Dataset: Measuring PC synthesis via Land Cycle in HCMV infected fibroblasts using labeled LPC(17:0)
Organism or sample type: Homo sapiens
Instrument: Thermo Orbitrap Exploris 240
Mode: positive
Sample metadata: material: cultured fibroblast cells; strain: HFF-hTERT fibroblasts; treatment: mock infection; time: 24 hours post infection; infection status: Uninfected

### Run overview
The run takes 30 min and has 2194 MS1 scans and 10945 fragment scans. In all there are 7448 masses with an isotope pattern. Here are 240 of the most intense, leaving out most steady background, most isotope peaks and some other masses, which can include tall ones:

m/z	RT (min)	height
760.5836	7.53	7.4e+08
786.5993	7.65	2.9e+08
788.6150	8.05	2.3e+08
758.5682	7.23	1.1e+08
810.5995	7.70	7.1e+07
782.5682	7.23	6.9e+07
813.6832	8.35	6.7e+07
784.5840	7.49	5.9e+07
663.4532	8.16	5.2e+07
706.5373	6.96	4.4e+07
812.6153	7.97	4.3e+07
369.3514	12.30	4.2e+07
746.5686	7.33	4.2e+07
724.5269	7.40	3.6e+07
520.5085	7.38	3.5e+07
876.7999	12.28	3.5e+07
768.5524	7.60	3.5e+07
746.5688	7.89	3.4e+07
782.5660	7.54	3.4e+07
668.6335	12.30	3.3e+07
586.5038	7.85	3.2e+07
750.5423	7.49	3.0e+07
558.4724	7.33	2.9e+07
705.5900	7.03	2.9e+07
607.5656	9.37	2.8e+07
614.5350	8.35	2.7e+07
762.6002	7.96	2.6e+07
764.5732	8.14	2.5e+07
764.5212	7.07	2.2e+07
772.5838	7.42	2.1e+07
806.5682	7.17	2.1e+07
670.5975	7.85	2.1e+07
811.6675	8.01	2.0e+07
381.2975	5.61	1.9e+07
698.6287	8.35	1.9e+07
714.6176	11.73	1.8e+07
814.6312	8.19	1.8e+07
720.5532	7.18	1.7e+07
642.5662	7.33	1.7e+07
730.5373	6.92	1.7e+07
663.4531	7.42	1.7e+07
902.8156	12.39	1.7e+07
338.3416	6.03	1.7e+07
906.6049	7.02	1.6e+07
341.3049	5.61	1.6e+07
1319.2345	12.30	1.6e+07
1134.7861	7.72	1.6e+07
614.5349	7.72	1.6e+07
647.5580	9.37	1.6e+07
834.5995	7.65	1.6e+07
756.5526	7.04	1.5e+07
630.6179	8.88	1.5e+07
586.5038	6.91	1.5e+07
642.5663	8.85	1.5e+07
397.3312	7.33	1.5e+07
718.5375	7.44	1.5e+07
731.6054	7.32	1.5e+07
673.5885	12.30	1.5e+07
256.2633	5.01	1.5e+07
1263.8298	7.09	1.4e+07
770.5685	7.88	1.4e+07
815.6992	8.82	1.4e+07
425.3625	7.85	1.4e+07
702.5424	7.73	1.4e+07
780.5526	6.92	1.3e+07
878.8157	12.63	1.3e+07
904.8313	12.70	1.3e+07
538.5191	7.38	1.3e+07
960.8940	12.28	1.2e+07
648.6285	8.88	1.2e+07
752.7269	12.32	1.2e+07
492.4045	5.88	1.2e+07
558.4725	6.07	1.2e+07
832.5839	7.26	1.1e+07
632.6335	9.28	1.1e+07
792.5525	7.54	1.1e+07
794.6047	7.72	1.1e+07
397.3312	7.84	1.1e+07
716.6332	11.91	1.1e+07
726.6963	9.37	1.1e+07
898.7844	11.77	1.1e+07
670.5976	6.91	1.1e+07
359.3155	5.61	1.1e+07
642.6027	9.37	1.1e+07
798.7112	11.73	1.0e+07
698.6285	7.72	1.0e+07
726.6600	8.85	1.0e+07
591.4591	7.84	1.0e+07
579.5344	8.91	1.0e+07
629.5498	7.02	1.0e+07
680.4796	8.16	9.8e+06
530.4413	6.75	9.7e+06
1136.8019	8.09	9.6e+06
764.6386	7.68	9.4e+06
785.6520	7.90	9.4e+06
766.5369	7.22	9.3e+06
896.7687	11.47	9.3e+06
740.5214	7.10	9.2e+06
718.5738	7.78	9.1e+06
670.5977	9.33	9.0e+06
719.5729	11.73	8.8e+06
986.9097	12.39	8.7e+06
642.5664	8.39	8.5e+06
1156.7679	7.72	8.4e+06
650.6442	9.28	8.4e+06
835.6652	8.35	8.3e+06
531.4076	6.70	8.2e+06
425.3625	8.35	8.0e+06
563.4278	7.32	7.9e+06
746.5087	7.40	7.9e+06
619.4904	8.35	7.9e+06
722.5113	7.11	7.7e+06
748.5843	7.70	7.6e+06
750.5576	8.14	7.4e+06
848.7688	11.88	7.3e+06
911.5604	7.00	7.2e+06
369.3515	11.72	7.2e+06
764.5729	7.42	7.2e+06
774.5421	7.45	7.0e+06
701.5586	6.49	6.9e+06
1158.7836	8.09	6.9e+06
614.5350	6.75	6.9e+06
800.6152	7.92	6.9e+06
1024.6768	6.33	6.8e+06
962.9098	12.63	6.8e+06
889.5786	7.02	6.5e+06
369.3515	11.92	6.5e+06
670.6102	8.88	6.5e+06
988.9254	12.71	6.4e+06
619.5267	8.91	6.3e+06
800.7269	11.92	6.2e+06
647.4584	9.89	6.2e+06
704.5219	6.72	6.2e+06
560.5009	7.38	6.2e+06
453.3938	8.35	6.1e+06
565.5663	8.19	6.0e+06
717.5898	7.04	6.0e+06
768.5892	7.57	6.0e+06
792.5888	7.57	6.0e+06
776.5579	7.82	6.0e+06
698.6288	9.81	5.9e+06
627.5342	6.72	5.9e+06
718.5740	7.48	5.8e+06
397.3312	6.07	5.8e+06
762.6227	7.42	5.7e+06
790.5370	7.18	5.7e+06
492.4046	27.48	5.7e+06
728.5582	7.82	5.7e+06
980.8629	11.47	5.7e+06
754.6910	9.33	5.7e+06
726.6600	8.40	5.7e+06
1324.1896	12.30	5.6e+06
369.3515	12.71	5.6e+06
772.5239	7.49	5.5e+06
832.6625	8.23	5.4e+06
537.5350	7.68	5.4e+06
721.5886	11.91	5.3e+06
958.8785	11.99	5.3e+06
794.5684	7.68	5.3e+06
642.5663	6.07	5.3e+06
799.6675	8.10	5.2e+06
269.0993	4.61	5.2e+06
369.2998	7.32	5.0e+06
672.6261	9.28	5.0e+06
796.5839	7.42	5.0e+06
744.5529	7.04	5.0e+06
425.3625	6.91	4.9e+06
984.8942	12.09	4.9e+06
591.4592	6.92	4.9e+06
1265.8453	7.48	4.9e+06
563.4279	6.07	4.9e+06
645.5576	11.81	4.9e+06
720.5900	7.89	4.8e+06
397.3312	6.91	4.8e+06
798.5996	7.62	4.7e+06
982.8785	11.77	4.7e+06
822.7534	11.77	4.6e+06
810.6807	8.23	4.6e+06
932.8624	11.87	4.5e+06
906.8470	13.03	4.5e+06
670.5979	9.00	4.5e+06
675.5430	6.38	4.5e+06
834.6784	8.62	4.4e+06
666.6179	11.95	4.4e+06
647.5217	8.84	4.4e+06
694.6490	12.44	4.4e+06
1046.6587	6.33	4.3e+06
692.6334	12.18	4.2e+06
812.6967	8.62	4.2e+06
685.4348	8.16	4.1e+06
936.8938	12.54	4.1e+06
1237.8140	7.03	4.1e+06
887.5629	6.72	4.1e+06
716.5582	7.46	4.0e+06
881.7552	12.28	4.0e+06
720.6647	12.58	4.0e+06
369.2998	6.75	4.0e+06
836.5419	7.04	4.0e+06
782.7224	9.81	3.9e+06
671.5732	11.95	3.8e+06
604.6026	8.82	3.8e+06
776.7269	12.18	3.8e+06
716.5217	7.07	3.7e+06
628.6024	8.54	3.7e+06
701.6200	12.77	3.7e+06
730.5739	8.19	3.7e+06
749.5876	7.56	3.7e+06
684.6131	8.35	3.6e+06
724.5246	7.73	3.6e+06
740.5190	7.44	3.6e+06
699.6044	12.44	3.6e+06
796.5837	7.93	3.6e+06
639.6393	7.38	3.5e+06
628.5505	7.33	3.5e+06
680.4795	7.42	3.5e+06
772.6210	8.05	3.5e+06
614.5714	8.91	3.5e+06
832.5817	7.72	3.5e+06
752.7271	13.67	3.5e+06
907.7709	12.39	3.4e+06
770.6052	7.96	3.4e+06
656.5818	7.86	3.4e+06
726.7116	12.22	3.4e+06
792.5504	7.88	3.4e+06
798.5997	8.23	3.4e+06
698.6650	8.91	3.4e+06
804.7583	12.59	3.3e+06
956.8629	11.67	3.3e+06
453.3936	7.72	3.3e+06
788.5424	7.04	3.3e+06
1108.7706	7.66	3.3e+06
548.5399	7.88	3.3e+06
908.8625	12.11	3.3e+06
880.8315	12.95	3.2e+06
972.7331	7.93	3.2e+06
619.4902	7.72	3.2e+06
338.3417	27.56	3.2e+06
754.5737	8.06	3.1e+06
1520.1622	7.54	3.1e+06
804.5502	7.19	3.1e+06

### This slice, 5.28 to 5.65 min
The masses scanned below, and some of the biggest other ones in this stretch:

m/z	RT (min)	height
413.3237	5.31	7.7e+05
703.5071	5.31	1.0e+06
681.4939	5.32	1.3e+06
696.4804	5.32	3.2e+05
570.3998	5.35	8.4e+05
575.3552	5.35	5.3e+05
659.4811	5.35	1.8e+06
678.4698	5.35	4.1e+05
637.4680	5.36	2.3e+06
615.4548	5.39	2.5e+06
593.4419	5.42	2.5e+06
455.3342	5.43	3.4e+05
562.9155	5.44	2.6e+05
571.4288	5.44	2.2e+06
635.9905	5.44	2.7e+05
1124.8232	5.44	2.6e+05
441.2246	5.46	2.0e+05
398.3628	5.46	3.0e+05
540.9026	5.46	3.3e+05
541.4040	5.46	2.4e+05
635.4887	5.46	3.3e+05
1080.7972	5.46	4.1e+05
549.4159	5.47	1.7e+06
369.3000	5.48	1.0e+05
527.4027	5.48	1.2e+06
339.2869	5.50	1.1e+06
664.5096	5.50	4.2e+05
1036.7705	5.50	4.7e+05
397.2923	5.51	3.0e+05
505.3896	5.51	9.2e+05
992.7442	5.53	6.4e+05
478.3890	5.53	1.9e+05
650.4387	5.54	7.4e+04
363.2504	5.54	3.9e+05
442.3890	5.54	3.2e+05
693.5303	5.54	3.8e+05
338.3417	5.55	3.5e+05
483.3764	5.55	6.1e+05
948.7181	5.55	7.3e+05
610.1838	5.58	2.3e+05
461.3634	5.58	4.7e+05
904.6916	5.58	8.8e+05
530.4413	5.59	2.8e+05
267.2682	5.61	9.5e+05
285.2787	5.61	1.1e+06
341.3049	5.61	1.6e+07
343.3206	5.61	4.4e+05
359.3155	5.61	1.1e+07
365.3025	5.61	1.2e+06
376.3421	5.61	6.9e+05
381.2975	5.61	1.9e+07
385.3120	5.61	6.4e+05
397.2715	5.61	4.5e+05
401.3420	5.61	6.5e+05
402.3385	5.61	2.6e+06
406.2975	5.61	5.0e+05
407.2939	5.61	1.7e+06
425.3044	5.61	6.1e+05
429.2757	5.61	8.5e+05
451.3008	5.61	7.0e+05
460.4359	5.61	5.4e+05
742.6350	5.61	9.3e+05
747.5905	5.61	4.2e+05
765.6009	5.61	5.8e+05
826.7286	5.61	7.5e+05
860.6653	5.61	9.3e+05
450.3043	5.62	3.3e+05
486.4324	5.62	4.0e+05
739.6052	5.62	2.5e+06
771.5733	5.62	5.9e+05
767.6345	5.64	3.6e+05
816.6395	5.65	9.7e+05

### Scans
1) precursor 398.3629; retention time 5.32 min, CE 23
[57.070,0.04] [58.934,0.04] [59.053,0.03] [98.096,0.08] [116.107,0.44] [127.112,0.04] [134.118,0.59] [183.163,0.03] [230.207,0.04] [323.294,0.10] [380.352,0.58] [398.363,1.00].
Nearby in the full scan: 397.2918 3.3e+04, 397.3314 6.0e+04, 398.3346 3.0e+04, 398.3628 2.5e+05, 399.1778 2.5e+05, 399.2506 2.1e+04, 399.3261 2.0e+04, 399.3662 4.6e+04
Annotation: A weak lead: FA 18:1 amide of diisopropanolamine, C24H47NO3, [M+H]+. Estimated probability 0.62.
Peaks: 57.070 C4H9+; 98.096 C6H12N+; 116.107 C6H14NO+; 127.112 C8H15O+; 134.118 C6H16NO2+; 323.294 C21H39O2+; 380.352 C24H46NO2+; 398.363 C24H48NO3+ (precursor)

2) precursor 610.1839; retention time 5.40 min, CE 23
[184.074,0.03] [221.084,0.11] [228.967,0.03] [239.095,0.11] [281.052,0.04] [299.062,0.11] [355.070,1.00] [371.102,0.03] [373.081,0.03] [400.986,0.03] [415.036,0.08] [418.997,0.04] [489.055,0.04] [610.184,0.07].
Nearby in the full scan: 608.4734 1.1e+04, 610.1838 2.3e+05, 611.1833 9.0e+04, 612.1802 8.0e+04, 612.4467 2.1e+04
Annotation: Likely siloxane background ion. Estimated probability 0.95.

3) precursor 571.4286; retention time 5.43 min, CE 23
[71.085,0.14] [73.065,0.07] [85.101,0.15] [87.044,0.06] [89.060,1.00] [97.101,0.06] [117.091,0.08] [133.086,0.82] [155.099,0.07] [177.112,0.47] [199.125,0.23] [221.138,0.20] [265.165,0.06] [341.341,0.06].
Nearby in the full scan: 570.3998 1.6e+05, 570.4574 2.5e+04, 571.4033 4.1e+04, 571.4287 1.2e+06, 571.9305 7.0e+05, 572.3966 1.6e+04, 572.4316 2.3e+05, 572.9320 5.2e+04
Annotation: Likely multiply charged ion. Another ion of the same compound would help confirm this. Estimated probability 0.90.

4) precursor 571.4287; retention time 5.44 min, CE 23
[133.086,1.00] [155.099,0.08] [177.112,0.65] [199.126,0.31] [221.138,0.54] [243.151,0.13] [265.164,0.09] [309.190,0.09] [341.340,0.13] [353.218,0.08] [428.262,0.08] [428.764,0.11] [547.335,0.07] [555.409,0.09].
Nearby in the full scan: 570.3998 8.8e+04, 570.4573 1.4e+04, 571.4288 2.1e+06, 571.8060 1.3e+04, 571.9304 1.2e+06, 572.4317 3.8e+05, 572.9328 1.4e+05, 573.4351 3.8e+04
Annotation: Likely multiply charged ion. Another ion of the same compound would help confirm this. Estimated probability 0.90.

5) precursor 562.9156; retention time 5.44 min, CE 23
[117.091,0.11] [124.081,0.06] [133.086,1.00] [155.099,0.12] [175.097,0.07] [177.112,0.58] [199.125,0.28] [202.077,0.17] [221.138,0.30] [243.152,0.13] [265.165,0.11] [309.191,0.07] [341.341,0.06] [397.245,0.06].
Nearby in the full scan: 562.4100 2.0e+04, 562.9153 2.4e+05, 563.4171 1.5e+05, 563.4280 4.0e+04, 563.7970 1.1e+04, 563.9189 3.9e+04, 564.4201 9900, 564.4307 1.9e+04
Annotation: Unknown.

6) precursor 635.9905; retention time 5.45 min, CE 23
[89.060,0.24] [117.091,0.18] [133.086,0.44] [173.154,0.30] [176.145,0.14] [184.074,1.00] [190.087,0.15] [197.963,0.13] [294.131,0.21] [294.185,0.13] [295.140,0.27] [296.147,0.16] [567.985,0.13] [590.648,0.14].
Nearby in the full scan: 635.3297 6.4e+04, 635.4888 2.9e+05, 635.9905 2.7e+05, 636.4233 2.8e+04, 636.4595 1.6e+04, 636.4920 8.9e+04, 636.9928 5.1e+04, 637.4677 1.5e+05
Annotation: Unassigned. The spectrum may be mixed.

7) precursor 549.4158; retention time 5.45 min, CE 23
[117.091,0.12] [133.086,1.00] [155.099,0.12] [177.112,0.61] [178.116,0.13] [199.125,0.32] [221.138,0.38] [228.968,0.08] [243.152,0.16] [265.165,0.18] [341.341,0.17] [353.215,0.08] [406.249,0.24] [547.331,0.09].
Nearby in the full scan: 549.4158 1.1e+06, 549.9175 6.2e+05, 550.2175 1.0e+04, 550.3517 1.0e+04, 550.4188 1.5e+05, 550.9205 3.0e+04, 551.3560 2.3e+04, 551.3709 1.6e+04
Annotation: Likely multiply charged ion. Another ion of the same compound would help confirm this. Estimated probability 0.90.

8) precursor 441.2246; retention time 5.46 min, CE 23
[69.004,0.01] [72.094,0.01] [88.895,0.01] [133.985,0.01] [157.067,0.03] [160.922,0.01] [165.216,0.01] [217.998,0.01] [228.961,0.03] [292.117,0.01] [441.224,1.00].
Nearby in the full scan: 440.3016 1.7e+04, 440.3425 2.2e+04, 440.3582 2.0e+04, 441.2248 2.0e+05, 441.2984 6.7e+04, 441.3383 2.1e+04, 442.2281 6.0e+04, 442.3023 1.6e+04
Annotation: Ion formula probably C24H34NaO6+. Another ion of the same compound would help confirm this.

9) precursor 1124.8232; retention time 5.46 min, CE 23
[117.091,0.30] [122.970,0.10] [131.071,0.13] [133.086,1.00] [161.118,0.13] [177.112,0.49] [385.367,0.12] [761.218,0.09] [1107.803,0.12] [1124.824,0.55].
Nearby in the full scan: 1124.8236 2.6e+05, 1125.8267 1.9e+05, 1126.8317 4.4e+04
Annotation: Ion formula probably C56H118NO20+. Estimated probability 0.66.
Structure candidates for C56H114O20 [M+NH4]+, most likely first: CCCCCCCCCCCCCCCCCCOCCOCCOCCOCCOCCOCCOCCOCCOCCOCCOCCOCCOCCOCCOCCOCCOCCOCCOCCO, p=0.45; something else, p=0.55
Peaks: 117.091 C6H13O2+; 131.071 C6H11O3+; 133.086 C6H13O3+; 177.112 C8H17O4+; 385.367 C24H49O3+; 1124.824 C56H118NO20+ (precursor)

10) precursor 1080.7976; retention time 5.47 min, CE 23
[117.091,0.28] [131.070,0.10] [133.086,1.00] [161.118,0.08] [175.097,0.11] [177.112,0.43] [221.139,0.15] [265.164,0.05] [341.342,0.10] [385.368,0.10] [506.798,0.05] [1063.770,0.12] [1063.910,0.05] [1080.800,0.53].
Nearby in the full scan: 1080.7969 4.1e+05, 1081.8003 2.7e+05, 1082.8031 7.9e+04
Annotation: Likely formula C54H110O19 ([M+NH4]+, ion C54H114NO19+). Estimated probability 0.85.
Structure candidates for C54H110O19 [M+NH4]+, most likely first: CCCCCCCCCCCCCCCCCCOCCOCCOCCOCCOCCOCCOCCOCCOCCOCCOCCOCCOCCOCCOCCOCCOCCOCCO, p=0.50; something else, p=0.50
Peaks: 117.091 C6H13O2+; 131.070 C6H11O3+; 133.086 C6H13O3+; 161.118 C8H17O3+; 175.097 C8H15O4+; 177.112 C8H17O4+; 221.139 C10H21O5+; 265.164 C12H25O6+; 341.342 C22H45O2+; 385.368 C24H49O3+; 1063.770 C54H111O19+; 1080.800 C54H114NO19+ (precursor)

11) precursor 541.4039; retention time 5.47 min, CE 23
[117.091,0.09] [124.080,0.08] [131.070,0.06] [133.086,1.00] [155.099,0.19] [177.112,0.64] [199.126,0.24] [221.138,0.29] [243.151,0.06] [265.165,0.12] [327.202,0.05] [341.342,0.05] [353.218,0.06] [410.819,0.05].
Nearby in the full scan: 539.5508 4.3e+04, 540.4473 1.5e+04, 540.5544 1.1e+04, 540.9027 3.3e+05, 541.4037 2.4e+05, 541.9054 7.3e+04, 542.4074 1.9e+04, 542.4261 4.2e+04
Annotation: Unknown. The spectrum may be mixed.

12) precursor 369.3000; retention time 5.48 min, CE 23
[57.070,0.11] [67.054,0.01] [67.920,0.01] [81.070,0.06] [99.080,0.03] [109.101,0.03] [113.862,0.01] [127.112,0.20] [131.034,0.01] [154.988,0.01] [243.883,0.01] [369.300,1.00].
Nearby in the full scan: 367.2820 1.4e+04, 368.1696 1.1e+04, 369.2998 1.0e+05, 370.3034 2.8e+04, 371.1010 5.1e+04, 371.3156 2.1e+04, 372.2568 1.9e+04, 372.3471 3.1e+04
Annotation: Ion formula probably C22H41O4+.
Peaks: 57.070 C4H9+; 67.054 C5H7+; 81.070 C6H9+; 99.080 C6H11O+; 109.101 C8H13+; 127.112 C8H15O+; 131.034 C5H7O4+; 369.300 C22H41O4+ (precursor)

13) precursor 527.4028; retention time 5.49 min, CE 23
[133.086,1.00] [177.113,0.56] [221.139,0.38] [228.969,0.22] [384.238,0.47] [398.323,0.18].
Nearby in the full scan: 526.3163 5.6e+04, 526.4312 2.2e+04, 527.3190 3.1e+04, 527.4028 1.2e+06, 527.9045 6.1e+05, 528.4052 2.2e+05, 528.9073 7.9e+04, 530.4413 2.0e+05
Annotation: Likely multiply charged ion. Another ion of the same compound would help confirm this. Estimated probability 0.90.

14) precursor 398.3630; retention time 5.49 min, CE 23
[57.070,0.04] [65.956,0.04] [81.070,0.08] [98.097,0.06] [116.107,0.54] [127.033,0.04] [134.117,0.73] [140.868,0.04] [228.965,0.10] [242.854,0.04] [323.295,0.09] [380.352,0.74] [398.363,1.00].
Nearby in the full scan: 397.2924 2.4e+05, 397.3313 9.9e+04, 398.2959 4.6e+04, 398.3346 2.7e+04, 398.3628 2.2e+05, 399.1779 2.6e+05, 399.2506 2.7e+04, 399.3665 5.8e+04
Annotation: A weak lead: FA 18:1 amide of diisopropanolamine, C24H47NO3, [M+H]+. Estimated probability 0.62.
Peaks: 57.070 C4H9+; 81.070 C6H9+; 98.097 C6H12N+; 116.107 C6H14NO+; 134.117 C6H16NO2+; 323.295 C21H39O2+; 380.352 C24H46NO2+; 398.363 C24H48NO3+ (precursor)

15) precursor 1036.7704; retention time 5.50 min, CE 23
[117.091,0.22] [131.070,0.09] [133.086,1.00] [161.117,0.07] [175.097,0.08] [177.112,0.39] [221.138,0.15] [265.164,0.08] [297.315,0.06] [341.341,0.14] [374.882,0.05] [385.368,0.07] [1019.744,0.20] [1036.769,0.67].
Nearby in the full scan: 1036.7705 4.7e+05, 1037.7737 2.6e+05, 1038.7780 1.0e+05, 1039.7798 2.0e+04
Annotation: [M+NH4]+ of C52H106O18; a weak lead is CCCCCCCCCCCCCCCCCCOCCOCCOCCOCCOCCOCCOCCOCCOCCOCCOCCOCCOCCOCCOCCOCCOCCO or something close to it. Estimated probability 0.51.
Structure candidates for C52H106O18 [M+NH4]+, most likely first: CCCCCCCCCCCCCCCCCCOCCOCCOCCOCCOCCOCCOCCOCCOCCOCCOCCOCCOCCOCCOCCOCCOCCO, p=0.33; something else, p=0.67
Peaks: 117.091 C6H13O2+; 131.070 C6H11O3+; 133.086 C6H13O3+; 161.117 C8H17O3+; 175.097 C8H15O4+; 177.112 C8H17O4+; 221.138 C10H21O5+; 265.164 C12H25O6+; 297.315 C20H41O+; 341.341 C22H45O2+; 385.368 C24H49O3+; 1019.744 C52H107O18+; 1036.769 C52H110NO18+ (precursor)

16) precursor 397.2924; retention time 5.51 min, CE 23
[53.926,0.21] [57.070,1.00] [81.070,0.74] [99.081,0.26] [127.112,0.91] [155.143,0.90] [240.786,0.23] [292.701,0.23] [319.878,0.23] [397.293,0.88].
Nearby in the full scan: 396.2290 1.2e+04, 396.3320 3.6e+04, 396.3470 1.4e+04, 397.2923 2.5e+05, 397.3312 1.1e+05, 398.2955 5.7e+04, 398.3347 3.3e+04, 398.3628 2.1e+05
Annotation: Ion formula probably C23H41O5+. Estimated probability 0.73.
Peaks: 57.070 C4H9+; 81.070 C6H9+; 99.081 C6H11O+; 127.112 C8H15O+; 155.143 C10H19O+; 397.293 C23H41O5+ (precursor)

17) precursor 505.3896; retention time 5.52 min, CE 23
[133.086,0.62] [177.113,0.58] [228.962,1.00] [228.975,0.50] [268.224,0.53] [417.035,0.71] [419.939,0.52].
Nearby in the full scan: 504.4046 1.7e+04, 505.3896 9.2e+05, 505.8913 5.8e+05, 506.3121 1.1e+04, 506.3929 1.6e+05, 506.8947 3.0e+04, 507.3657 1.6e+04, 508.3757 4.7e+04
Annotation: Likely multiply charged ion. Another ion of the same compound would help confirm this. Estimated probability 0.90.

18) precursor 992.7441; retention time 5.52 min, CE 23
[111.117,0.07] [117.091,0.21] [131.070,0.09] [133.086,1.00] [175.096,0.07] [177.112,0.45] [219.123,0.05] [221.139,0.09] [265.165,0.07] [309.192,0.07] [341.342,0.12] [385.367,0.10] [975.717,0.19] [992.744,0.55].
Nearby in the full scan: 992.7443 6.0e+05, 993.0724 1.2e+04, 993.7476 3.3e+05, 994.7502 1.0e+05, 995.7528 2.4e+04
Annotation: Likely formula C50H102O17 ([M+NH4]+, ion C50H106NO17+). Estimated probability 0.86.
Structure candidates for C50H102O17 [M+NH4]+, most likely first: CCCCCCCCCCCCCCCCCCOCCOCCOCCOCCOCCOCCOCCOCCOCCOCCOCCOCCOCCOCCOCCOCCO, p=0.26; CC(C)CCCCCCCCCCCCCCCOCCOCCOCCOCCOCCOCCOCCOCCOCCOCCOCCOCCOCCOCCOCCOCCO, p=0.03; something else, p=0.71
Peaks: 111.117 C8H15+; 117.091 C6H13O2+; 131.070 C6H11O3+; 133.086 C6H13O3+; 175.096 C8H15O4+; 177.112 C8H17O4+; 219.123 C10H19O5+; 221.139 C10H21O5+; 265.165 C12H25O6+; 341.342 C22H45O2+; 385.367 C24H49O3+; 975.717 C50H103O17+; 992.744 C50H106NO17+ (precursor)

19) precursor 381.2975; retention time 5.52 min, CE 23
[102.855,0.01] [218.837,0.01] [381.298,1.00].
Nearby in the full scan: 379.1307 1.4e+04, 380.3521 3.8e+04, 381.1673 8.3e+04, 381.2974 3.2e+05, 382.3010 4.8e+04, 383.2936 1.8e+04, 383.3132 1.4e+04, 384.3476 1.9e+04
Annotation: Ion formula probably C21H42NaO4+. Another ion of the same compound would help confirm this.

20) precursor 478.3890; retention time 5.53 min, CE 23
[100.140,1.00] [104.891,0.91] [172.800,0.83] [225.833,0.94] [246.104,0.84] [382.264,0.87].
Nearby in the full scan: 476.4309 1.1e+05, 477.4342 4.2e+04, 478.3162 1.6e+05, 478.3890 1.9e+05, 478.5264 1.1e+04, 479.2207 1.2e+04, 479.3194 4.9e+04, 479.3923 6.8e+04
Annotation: Ion formula probably C29H52NO4+. This scan alone may not settle the call. Some main peaks are unassigned, so the spectrum may be mixed.

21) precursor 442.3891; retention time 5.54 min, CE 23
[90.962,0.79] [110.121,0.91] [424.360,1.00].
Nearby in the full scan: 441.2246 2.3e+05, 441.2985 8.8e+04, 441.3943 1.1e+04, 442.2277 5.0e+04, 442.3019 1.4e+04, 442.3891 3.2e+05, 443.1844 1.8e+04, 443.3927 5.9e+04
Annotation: Ion formula probably C26H52NO4+.

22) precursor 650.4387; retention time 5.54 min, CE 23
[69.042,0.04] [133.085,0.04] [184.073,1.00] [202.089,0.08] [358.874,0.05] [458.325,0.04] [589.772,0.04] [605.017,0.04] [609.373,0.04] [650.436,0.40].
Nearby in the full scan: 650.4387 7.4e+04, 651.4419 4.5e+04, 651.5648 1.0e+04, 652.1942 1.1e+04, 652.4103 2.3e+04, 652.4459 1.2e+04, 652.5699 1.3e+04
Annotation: A weak lead: PC 25:1;O, C33H64NO9P, [M+H]+. Estimated probability 0.57.
Peaks: 184.073 C5H15NO4P+; 458.325 C21H49NO7P+; 650.436 C33H65NO9P+ (precursor)

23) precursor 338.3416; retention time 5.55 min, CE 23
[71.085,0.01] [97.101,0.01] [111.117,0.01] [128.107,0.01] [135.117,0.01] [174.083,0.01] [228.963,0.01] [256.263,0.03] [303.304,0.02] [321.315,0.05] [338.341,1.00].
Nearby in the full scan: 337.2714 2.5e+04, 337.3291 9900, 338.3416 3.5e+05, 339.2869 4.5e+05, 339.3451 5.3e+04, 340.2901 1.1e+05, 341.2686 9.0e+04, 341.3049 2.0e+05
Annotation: A weak lead: FA 22:1 amide, C22H43NO, [M+H]+. Estimated probability 0.68.
Peaks: 71.085 C5H11+; 97.101 C7H13+; 111.117 C8H15+; 128.107 C7H14NO+; 135.117 C10H15+; 256.263 C16H34NO+; 303.304 C22H39+; 321.315 C22H41O+; 338.341 C22H44NO+ (precursor)

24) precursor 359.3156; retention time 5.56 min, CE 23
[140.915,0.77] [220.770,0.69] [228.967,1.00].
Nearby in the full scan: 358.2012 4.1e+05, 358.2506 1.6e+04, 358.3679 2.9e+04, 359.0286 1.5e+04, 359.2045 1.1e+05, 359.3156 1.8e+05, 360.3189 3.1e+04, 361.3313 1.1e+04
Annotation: Elutes with scan 19, and together they fit one molecule, C21H42O4, as [M+Na]+ there and [M+H]+ here. So this ion is probably C21H43O4+.

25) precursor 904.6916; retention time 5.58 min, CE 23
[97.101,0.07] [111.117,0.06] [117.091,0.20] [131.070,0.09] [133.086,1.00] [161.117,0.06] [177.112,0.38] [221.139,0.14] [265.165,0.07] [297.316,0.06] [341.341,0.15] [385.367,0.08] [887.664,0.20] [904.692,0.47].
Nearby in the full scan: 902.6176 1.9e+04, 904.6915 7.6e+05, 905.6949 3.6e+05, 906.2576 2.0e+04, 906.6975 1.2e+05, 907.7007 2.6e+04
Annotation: [M+NH4]+ of C46H94O15; a weak lead is CCCCCCCCCCCCCCCCCCOCCOCCOCCOCCOCCOCCOCCOCCOCCOCCOCCOCCOCCOCCO or something close to it. Estimated probability 0.57.
Peaks: 97.101 C7H13+; 111.117 C8H15+; 117.091 C6H13O2+; 131.070 C6H11O3+; 133.086 C6H13O3+; 161.117 C8H17O3+; 177.112 C8H17O4+; 221.139 C10H21O5+; 265.165 C12H25O6+; 297.316 C20H41O+; 341.341 C22H45O2+; 385.367 C24H49O3+; 887.664 C46H95O15+; 904.692 C46H98NO15+ (precursor)

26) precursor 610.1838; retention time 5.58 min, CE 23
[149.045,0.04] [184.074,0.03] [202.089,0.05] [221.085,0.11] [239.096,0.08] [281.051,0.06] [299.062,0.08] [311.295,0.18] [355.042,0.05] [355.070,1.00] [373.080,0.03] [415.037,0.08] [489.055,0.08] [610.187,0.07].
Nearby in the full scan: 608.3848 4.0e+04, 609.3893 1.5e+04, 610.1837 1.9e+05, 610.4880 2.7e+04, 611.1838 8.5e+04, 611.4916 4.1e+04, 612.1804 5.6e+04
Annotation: Likely siloxane background ion. Estimated probability 0.95.

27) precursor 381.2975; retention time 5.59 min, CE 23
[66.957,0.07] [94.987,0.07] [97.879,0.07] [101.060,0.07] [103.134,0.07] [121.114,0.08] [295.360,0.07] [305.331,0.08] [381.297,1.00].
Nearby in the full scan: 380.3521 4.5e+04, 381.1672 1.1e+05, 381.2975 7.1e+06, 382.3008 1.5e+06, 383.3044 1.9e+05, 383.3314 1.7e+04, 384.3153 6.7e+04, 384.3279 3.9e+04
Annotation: Ion formula probably C21H42NaO4+. Another ion of the same compound would help confirm this.

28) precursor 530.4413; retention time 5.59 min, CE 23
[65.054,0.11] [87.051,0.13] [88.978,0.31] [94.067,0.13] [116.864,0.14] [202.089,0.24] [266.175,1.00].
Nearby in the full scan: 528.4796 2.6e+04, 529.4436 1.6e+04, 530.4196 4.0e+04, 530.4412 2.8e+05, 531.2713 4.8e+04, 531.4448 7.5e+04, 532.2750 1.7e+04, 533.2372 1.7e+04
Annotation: Composition C30H60NO6+; not identified further. This scan alone may not settle the call.

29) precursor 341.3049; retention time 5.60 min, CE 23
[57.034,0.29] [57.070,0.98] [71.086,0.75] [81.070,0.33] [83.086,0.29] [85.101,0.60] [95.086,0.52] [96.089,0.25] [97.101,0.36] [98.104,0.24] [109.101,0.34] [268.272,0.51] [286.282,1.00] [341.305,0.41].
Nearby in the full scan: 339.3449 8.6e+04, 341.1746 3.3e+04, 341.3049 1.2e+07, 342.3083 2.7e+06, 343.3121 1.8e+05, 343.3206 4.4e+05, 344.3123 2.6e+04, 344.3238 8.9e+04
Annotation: Composition C21H41O3+; not identified further. Estimated probability 0.99.
Peaks: 57.034 C3H5O+; 57.070 C4H9+; 71.086 C5H11+; 81.070 C6H9+; 83.086 C6H11+; 85.101 C6H13+; 95.086 C7H11+; 97.101 C7H13+; 109.101 C8H13+; 341.305 C21H41O3+ (precursor)

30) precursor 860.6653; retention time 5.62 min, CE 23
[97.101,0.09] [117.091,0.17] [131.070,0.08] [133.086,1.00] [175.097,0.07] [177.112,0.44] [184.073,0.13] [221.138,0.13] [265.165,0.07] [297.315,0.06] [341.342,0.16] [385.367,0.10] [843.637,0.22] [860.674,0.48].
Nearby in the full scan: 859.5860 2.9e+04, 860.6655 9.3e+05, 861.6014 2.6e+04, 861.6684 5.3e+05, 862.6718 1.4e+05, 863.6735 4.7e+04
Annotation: [M+NH4]+ of C44H90O14; a weak lead is CCCCCCCCCCCCCCCCCCOCCOCCOCCOCCOCCOCCOCCOCCOCCOCCOCCOCCOCCO or something close to it. Estimated probability 0.51. Class: Organooxygen compounds.
Peaks: 97.101 C7H13+; 117.091 C6H13O2+; 131.070 C6H11O3+; 133.086 C6H13O3+; 175.097 C8H15O4+; 177.112 C8H17O4+; 221.138 C10H21O5+; 265.165 C12H25O6+; 297.315 C20H41O+; 341.342 C22H45O2+; 385.367 C24H49O3+; 843.637 C44H91O14+; 860.674 C44H94NO14+ (precursor)

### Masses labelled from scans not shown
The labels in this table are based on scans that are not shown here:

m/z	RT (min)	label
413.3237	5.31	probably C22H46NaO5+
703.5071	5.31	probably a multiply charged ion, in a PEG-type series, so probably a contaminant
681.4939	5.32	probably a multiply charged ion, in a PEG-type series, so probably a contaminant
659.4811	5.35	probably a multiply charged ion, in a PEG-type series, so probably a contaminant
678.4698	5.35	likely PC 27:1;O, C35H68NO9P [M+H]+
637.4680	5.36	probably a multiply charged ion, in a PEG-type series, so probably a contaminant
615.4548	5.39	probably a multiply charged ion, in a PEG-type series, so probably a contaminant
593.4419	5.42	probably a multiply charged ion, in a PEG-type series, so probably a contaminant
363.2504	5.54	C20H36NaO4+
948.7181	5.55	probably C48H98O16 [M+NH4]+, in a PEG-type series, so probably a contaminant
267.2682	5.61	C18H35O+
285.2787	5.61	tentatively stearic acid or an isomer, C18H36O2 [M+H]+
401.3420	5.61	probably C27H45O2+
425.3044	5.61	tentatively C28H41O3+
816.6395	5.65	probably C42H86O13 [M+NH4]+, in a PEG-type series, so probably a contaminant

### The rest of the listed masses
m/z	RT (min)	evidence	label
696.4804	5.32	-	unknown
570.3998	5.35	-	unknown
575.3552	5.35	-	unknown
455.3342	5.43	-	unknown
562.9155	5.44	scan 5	unknown
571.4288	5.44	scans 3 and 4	probably a multiply charged ion, in a PEG-type series, so probably a contaminant
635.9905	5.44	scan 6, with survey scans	probably an isotope peak of 635.4887
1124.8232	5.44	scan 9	tentatively C56H118NO20+
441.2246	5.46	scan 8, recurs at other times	tentatively C24H34NaO6+ (perhaps background, or a peak's tail)
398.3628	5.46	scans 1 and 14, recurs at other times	tentatively FA 18:1 amide of diisopropanolamine, C24H47NO3 [M+H]+, usually a lab contaminant (perhaps background, or a peak's tail)
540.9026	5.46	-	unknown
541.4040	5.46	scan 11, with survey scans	probably an isotope peak of 540.9026
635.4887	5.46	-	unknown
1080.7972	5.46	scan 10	probably C54H110O19 [M+NH4]+, in a PEG-type series, so probably a contaminant
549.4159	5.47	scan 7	probably a multiply charged ion, in a PEG-type series, so probably a contaminant
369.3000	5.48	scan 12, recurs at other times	tentatively C22H41O4+ (perhaps background, or a peak's tail)
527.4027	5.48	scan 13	probably a multiply charged ion, in a PEG-type series, so probably a contaminant
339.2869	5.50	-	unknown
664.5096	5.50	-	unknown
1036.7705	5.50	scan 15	tentatively CCCCCCCCCCCCCCCCCCOCCOCCOCCOCCOCCOCCOCCOCCOCCOCCOCCOCCOCCOCCOCCOCCOCCO or an isomer, C52H106O18 [M+NH4]+, usually a lab contaminant
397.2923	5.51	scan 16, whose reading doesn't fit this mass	unknown
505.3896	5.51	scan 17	probably a multiply charged ion, in a PEG-type series, so probably a contaminant
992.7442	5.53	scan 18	probably C50H102O17 [M+NH4]+, in a PEG-type series, so probably a contaminant
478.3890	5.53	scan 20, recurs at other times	tentatively C29H52NO4+ (the spectrum may be mixed) (perhaps background, or a peak's tail)
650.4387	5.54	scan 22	tentatively PC 25:1;O, C33H64NO9P [M+H]+
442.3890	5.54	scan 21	tentatively C26H52NO4+
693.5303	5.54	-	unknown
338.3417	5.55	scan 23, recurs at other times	tentatively FA 22:1 amide, C22H43NO [M+H]+, usually a lab contaminant (perhaps background, or a peak's tail)
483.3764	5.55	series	probably a PEG-type polymer or detergent, in a series with steps of C2H4O
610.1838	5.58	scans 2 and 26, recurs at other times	probably a siloxane background ion (perhaps background, or a peak's tail)
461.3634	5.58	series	probably a PEG-type polymer or detergent, in a series with steps of C2H4O
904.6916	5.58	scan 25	tentatively CCCCCCCCCCCCCCCCCCOCCOCCOCCOCCOCCOCCOCCOCCOCCOCCOCCOCCOCCOCCO or an isomer, C46H94O15 [M+NH4]+, usually a lab contaminant
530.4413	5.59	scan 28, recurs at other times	probably C30H60NO6+ (perhaps background, or a peak's tail)
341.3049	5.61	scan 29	C21H41O3+
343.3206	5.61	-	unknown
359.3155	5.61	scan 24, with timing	probably [M+H]+ of the molecule that gives 381.2975 (tentatively C21H42O4)
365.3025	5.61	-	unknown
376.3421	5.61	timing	probably [M+NH4]+ of the molecule that gives 381.2975 (tentatively C21H42O4)
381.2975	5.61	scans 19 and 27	tentatively C21H42NaO4+, which with 359.3155, 376.3421, 397.2715 and 739.6052 fits [M+Na]+ of C21H42O4
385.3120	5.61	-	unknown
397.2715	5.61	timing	probably [M+K]+ of the molecule that gives 381.2975 (tentatively C21H42O4)
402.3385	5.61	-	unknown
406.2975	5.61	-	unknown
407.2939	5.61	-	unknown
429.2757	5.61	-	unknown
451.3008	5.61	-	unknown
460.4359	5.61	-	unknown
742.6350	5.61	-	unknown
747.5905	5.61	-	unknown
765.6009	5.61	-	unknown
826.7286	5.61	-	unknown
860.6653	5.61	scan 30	tentatively CCCCCCCCCCCCCCCCCCOCCOCCOCCOCCOCCOCCOCCOCCOCCOCCOCCOCCOCCO or an isomer, C44H90O14 [M+NH4]+, usually a lab contaminant
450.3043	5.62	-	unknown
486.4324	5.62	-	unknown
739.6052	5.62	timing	probably [2M+Na]+ of the molecule that gives 381.2975 (tentatively C21H42O4)
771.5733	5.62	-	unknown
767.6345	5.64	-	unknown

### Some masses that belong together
- At 5.61 min, 5 masses probably come from one molecule, C21H42O4: 381.2975 [M+Na]+, 359.3155 [M+H]+, 376.3421 [M+NH4]+, 397.2715 [M+K]+ and 739.6052 [2M+Na]+.